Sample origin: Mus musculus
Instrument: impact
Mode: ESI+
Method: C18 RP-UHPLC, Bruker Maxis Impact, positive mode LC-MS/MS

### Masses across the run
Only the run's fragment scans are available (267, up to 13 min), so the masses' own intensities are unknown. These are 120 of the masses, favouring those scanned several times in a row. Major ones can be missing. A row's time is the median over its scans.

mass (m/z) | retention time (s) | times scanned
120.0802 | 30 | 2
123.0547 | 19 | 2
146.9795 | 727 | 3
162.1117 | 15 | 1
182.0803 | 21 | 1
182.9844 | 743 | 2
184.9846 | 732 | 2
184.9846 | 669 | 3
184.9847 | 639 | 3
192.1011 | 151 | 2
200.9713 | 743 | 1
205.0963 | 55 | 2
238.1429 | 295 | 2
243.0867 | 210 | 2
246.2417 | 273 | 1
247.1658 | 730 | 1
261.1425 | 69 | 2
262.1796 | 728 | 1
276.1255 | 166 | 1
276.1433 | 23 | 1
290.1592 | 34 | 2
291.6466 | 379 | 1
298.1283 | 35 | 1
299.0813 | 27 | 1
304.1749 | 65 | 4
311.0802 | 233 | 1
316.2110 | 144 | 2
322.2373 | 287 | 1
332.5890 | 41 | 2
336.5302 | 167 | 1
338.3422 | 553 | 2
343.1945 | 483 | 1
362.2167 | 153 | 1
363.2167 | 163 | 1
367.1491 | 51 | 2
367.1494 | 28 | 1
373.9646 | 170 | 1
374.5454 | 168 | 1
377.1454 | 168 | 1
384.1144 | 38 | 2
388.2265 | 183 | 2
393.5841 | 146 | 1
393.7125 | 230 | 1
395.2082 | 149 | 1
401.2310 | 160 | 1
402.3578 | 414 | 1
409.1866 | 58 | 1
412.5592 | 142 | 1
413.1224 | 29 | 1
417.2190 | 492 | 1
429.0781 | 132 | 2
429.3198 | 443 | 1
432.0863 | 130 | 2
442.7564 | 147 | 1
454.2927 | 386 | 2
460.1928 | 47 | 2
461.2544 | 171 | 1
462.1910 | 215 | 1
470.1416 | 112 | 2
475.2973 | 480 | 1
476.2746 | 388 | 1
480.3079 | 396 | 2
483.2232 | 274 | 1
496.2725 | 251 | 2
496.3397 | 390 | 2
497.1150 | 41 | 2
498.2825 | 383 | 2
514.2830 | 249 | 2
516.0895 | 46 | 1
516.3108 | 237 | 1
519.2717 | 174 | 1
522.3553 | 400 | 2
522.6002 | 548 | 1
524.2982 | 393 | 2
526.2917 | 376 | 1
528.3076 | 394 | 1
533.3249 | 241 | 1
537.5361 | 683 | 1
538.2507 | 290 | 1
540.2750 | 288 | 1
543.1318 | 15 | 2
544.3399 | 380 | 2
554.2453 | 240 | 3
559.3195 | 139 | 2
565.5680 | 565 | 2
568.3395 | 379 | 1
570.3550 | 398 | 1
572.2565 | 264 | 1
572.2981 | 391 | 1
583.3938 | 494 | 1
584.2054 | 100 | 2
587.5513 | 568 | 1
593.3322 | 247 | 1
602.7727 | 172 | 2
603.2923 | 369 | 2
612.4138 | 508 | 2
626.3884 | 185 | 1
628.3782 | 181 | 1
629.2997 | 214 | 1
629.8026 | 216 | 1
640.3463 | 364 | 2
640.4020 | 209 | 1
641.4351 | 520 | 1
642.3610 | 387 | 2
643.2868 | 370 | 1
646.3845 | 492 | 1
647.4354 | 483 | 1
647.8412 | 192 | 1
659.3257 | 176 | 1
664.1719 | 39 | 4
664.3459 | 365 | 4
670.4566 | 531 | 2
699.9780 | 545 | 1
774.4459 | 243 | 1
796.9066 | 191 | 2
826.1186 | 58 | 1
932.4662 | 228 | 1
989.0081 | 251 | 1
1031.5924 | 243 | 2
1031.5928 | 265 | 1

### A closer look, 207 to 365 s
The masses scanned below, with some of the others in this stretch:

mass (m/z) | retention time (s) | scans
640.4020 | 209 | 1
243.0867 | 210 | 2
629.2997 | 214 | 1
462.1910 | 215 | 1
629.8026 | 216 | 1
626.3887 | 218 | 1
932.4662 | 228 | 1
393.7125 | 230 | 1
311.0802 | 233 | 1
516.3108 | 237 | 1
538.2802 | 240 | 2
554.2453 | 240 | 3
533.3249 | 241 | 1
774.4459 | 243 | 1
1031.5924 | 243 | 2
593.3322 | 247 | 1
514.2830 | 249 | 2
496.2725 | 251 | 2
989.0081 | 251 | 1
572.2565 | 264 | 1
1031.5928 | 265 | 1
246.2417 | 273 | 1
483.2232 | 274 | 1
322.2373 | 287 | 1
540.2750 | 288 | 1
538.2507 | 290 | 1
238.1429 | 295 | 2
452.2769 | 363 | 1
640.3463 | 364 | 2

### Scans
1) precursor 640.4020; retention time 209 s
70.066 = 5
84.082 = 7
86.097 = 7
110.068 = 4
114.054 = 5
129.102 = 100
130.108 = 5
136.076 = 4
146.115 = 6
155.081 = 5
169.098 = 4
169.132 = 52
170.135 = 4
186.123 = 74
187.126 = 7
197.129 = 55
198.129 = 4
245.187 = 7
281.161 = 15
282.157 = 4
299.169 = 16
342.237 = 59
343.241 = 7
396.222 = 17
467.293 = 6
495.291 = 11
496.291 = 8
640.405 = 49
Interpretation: C30H54N7O8+; most likely C30H53N7O8 as [M+H]+. No structure assigned. Likely class: Polypeptides.
Annotated peaks: m/z 86.097 C5H12N+; m/z 129.102 C6H13N2O+; m/z 136.076 C8H10NO+; m/z 155.081 C7H11N2O2+; m/z 169.098 C8H13N2O2+; m/z 169.132 C9H17N2O+; m/z 186.123 C8H16N3O2+; m/z 197.129 C10H17N2O2+; m/z 396.222 C18H30N5O5+; m/z 640.405 precursor

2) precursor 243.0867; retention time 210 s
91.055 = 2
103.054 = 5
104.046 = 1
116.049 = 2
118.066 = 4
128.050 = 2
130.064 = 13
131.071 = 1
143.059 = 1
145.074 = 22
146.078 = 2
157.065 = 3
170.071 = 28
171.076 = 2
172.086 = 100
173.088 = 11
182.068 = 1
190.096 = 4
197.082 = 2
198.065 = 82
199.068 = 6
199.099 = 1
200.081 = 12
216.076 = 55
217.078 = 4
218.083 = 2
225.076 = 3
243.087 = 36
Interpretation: lumichrome, C12H10N4O2, [M+H]+, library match (level 2). SMILES c1(C)cc2nc3c(=O)[nH]c(=O)[nH]c3nc2cc1C Stereochemistry is not determined.
Annotated peaks: m/z 91.055 C7H7+; m/z 103.054 C8H7+; m/z 118.066 C8H8N+; m/z 130.064 C9H8N+; m/z 170.071 C10H8N3+; m/z 172.086 C10H10N3+; m/z 197.082 C11H9N4+; m/z 198.065 C11H8N3O+; m/z 200.081 C11H10N3O+; m/z 216.076 C11H10N3O2+; m/z 243.087 precursor

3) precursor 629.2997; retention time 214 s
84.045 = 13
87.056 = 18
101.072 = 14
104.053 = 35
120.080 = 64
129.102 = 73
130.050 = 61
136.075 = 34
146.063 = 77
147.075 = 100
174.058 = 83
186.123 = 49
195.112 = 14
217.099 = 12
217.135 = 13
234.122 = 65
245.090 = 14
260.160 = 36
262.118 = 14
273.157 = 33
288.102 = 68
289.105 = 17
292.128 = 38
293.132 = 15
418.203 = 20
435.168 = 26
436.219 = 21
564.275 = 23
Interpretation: Fragments with one fitting formula: 147.075 C5H11N2O3+, 130.050 C5H8NO3+, 120.080 C8H10N+, 101.072 C4H9N2O+, 87.056 C3H7N2O+. Commonly read as 120.080 (phenylalanine immonium), though other structures fit.

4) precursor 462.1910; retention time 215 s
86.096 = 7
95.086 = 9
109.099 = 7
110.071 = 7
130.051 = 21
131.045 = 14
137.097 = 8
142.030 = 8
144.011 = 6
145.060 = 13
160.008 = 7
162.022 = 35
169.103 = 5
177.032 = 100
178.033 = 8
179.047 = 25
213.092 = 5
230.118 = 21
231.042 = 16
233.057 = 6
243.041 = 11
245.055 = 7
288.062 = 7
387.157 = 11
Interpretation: C19H32N3O8S+; most likely C19H31N3O8S as [M+H]+. No structure assigned.
Annotated peaks: m/z 86.096 C5H12N+; m/z 95.086 C7H11+; m/z 110.071 C5H8N3+; m/z 131.045 C4H7N2O3+; m/z 137.097 C9H13O+; m/z 144.011 C5H6NO2S+; m/z 145.060 C5H9N2O3+; m/z 162.022 C5H8NO3S+; m/z 179.047 C5H11N2O3S+; m/z 231.042 C8H11N2O4S+; m/z 233.057 C8H13N2O4S+; m/z 243.041 C9H11N2O4S+; m/z 245.055 C12H9N2O4+; m/z 387.157 C17H27N2O6S+

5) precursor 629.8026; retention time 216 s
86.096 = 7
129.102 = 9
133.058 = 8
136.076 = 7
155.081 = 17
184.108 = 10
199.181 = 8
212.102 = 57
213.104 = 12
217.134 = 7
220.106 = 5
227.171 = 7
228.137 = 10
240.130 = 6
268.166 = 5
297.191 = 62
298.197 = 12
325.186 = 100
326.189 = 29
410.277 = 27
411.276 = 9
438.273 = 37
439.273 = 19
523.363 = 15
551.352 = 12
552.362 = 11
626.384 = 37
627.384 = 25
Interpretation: Fragments with one fitting formula: 129.102 C6H13N2O+, 86.096 C5H12N+.

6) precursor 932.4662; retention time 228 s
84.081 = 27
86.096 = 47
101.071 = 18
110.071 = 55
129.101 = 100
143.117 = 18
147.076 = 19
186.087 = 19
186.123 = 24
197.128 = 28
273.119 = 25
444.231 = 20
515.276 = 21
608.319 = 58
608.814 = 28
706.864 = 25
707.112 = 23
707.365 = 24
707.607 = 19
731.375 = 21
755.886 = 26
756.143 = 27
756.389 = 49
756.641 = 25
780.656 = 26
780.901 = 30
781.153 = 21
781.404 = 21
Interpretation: Fragments with one fitting formula: 147.076 C5H11N2O3+, 101.071 C4H9N2O+, 86.096 C5H12N+, 84.081 C5H10N+. Commonly read as 86.096 (leucine or isoleucine immonium), 84.081 (lysine or pipecolate immonium), though other structures fit.

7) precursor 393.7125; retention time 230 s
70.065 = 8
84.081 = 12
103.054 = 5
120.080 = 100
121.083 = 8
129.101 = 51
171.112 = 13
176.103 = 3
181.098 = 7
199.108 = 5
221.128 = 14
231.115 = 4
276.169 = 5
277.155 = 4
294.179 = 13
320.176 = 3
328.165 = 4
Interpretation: Fragments with one fitting formula: 120.080 C8H10N+, 84.081 C5H10N+, 70.065 C4H8N+. Commonly read as 120.080 (phenylalanine immonium), though other structures fit.

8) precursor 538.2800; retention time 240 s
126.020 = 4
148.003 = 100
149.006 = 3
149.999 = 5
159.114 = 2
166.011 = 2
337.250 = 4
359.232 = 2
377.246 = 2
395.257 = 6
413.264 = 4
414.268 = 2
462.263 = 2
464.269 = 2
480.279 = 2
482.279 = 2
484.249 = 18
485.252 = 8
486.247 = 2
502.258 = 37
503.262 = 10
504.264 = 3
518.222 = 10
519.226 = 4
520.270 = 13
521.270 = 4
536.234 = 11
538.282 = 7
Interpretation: C26H45NNaO7S+; most likely C26H45NO7S as [M+Na]+. No structure assigned.
Annotated peaks: m/z 413.264 C24H38NaO4+; m/z 520.270 C26H43NNaO6S+; m/z 538.282 precursor

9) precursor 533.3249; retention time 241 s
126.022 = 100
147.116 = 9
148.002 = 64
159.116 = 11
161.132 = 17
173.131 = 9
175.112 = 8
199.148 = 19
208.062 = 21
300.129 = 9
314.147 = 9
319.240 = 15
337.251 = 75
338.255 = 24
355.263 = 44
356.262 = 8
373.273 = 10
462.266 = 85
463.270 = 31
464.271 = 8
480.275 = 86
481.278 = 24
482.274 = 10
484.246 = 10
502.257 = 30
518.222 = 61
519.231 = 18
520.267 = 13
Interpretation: Elutes with scan 8, and the two masses fit one molecule, C26H45NO7S, as [M+Na]+ there and [M+NH4]+ here. [M+NH4]+ of C26H45NO7S; a weak lead is taurohyocholic acid, CC(CCC(=O)NCCS(=O)(=O)O)C1CCC2C3C(O)C(O)C4CC(O)CCC4(C)C3CCC12C or something close to it.
Annotated peaks: m/z 126.022 C2H8NO3S+; m/z 147.116 C11H15+; m/z 159.116 C12H15+; m/z 161.132 C12H17+; m/z 175.112 C12H15O+; m/z 199.148 C15H19+; m/z 208.062 C13H8N2O+•; m/z 356.262 C20H38NO2S+; m/z 373.273 C24H37O3+; m/z 462.266 C26H40NO4S+; m/z 480.275 C26H42NO5S+
Candidates for C26H45NO7S [M+NH4]+, with the chance of each: taurohyocholic acid, CC(CCC(=O)NCCS(=O)(=O)O)C1CCC2C3C(O)C(O)C4CC(O)CCC4(C)C3CCC12C (0.40); CC(CCC(=O)NCCS(=O)(=O)O)C1CCC2C3(O)CCC4CC(O)CCC4(C)C3CC(O)C12C (0.10); CC(CCC(=O)NCCS(=O)(=O)O)C1CCC2C3C(O)CC4CC(O)CCC4(C)C3(O)CCC12C (0.03); something else (0.47)

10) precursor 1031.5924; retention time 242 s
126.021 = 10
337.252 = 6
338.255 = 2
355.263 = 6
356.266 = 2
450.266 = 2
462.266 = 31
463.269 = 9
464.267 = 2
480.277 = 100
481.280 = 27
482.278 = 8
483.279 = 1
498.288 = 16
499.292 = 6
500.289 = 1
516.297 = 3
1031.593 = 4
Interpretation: Composition C52H91N2O14S2+; not identified further.
Annotated peaks: m/z 126.021 C2H8NO3S+; m/z 355.263 C24H35O2+; m/z 482.278 C22H44NO8S+; m/z 1031.593 precursor

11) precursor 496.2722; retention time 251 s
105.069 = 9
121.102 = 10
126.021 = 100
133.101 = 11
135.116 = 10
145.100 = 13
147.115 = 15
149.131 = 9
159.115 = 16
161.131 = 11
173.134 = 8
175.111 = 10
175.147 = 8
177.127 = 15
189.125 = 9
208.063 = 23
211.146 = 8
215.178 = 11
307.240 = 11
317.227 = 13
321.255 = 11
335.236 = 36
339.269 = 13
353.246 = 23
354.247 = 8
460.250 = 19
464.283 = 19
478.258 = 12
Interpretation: Composition C26H42NO6S+; not identified further.
Annotated peaks: m/z 105.069 C8H9+; m/z 121.102 C9H13+; m/z 126.021 C2H8NO3S+; m/z 133.101 C10H13+; m/z 135.116 C10H15+; m/z 145.100 C11H13+; m/z 161.131 C12H17+; m/z 175.111 C12H15O+; m/z 175.147 C13H19+; m/z 177.127 C12H17O+; m/z 208.063 C7H14NO4S+; m/z 215.178 C16H23+; m/z 307.240 C23H31+; m/z 321.255 C24H33+; m/z 335.236 C24H31O+; m/z 353.246 C24H33O2+; m/z 460.250 C26H38NO4S+; m/z 478.258 C26H40NO5S+

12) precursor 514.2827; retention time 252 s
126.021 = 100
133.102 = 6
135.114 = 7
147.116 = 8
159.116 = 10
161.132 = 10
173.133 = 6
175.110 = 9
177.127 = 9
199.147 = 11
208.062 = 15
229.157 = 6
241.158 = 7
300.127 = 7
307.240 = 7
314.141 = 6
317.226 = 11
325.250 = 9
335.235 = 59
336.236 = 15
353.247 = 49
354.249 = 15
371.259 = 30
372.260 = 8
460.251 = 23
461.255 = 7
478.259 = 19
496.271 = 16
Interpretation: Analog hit: taurohyocholic acid | CC(CCC(=O)NCCS(=O)(=O)O)C1CCC2C3C(O)C(O)C4CC(O)CCC4(C)C3CCC12C | [M+H-H2O]+ | delta +15.9949 | +O. That gives C26H44NO7S+. Suggests an extra oxygen (hydroxylated or oxidized form). Treat the relationship as a lead only.
Annotated peaks: m/z 126.021 C2H8NO3S+; m/z 147.116 C11H15+; m/z 159.116 C12H15+; m/z 161.132 C12H17+; m/z 173.133 C13H17+; m/z 177.127 C12H17O+; m/z 199.147 C15H19+; m/z 208.062 C7H14NO4S+; m/z 229.157 C16H21O+; m/z 241.158 C17H21O+; m/z 300.127 C14H22NO4S+; m/z 314.141 C15H24NO4S+; m/z 325.250 C23H33O+; m/z 335.235 C24H31O+; m/z 353.247 C24H33O2+; m/z 478.259 C26H40NO5S+; m/z 496.271 C26H42NO6S+

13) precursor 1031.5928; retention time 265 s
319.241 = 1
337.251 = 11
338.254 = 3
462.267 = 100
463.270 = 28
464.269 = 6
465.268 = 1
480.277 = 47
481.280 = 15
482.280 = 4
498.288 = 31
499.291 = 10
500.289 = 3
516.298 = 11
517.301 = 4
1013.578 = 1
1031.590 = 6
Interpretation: Composition C52H91N2O14S2+; not identified further.

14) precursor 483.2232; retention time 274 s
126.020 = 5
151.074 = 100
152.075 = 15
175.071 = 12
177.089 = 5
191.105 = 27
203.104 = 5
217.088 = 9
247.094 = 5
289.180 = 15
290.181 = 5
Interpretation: C24H35O10+; most likely C24H34O10 as [M+H]+. No structure assigned.
Annotated peaks: m/z 151.074 C9H11O2+; m/z 177.089 C11H13O2+; m/z 191.105 C12H15O2+; m/z 247.094 C14H15O4+; m/z 289.180 C18H25O3+

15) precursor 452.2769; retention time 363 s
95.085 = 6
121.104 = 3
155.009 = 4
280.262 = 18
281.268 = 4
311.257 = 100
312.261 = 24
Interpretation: LPE 16:1, C21H42NO7P, [M+H]+; lysophosphatidylethanolamine by its class-specific fragments.
Annotated peaks: m/z 95.085 C7H11+; m/z 155.009 C3H8O5P+; m/z 280.262 C18H34NO+; m/z 311.257 C19H35O3+

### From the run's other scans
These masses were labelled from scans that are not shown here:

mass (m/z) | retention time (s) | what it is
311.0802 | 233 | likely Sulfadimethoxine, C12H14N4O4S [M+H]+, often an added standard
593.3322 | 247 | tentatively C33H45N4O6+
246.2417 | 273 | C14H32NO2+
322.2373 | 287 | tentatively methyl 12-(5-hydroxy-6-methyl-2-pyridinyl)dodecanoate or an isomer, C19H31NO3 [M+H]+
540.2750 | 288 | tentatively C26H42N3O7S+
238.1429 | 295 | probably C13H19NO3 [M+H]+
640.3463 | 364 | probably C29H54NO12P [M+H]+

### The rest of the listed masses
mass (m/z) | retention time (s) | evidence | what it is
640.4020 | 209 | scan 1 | probably C30H53N7O8 [M+H]+
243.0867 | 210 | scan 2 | putatively lumichrome, C12H10N4O2 [M+H]+
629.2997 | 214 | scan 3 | unknown
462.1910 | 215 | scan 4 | probably C19H31N3O8S [M+H]+
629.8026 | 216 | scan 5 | unknown
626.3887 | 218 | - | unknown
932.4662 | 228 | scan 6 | unknown
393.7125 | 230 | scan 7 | unknown
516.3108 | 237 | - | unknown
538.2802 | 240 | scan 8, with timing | probably [M+Na]+ of the molecule that gives 533.3249 (tentatively taurohyocholic acid or an isomer)
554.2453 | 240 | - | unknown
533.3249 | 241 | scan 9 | tentatively taurohyocholic acid or an isomer, C26H45NO7S [M+NH4]+
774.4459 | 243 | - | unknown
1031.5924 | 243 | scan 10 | C52H91N2O14S2+
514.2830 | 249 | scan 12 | C26H44NO7S+
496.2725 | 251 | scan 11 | C26H42NO6S+
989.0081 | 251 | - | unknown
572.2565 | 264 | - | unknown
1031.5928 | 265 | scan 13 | C52H91N2O14S2+
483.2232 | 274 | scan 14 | probably C24H34O10 [M+H]+
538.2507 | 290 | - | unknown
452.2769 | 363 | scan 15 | LPE 16:1, C21H42NO7P [M+H]+

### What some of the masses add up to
- At 241 s, 2 masses probably come from one molecule, tentatively taurohyocholic acid or an isomer (C26H45NO7S): 533.3249 [M+NH4]+ and 538.2802 [M+Na]+.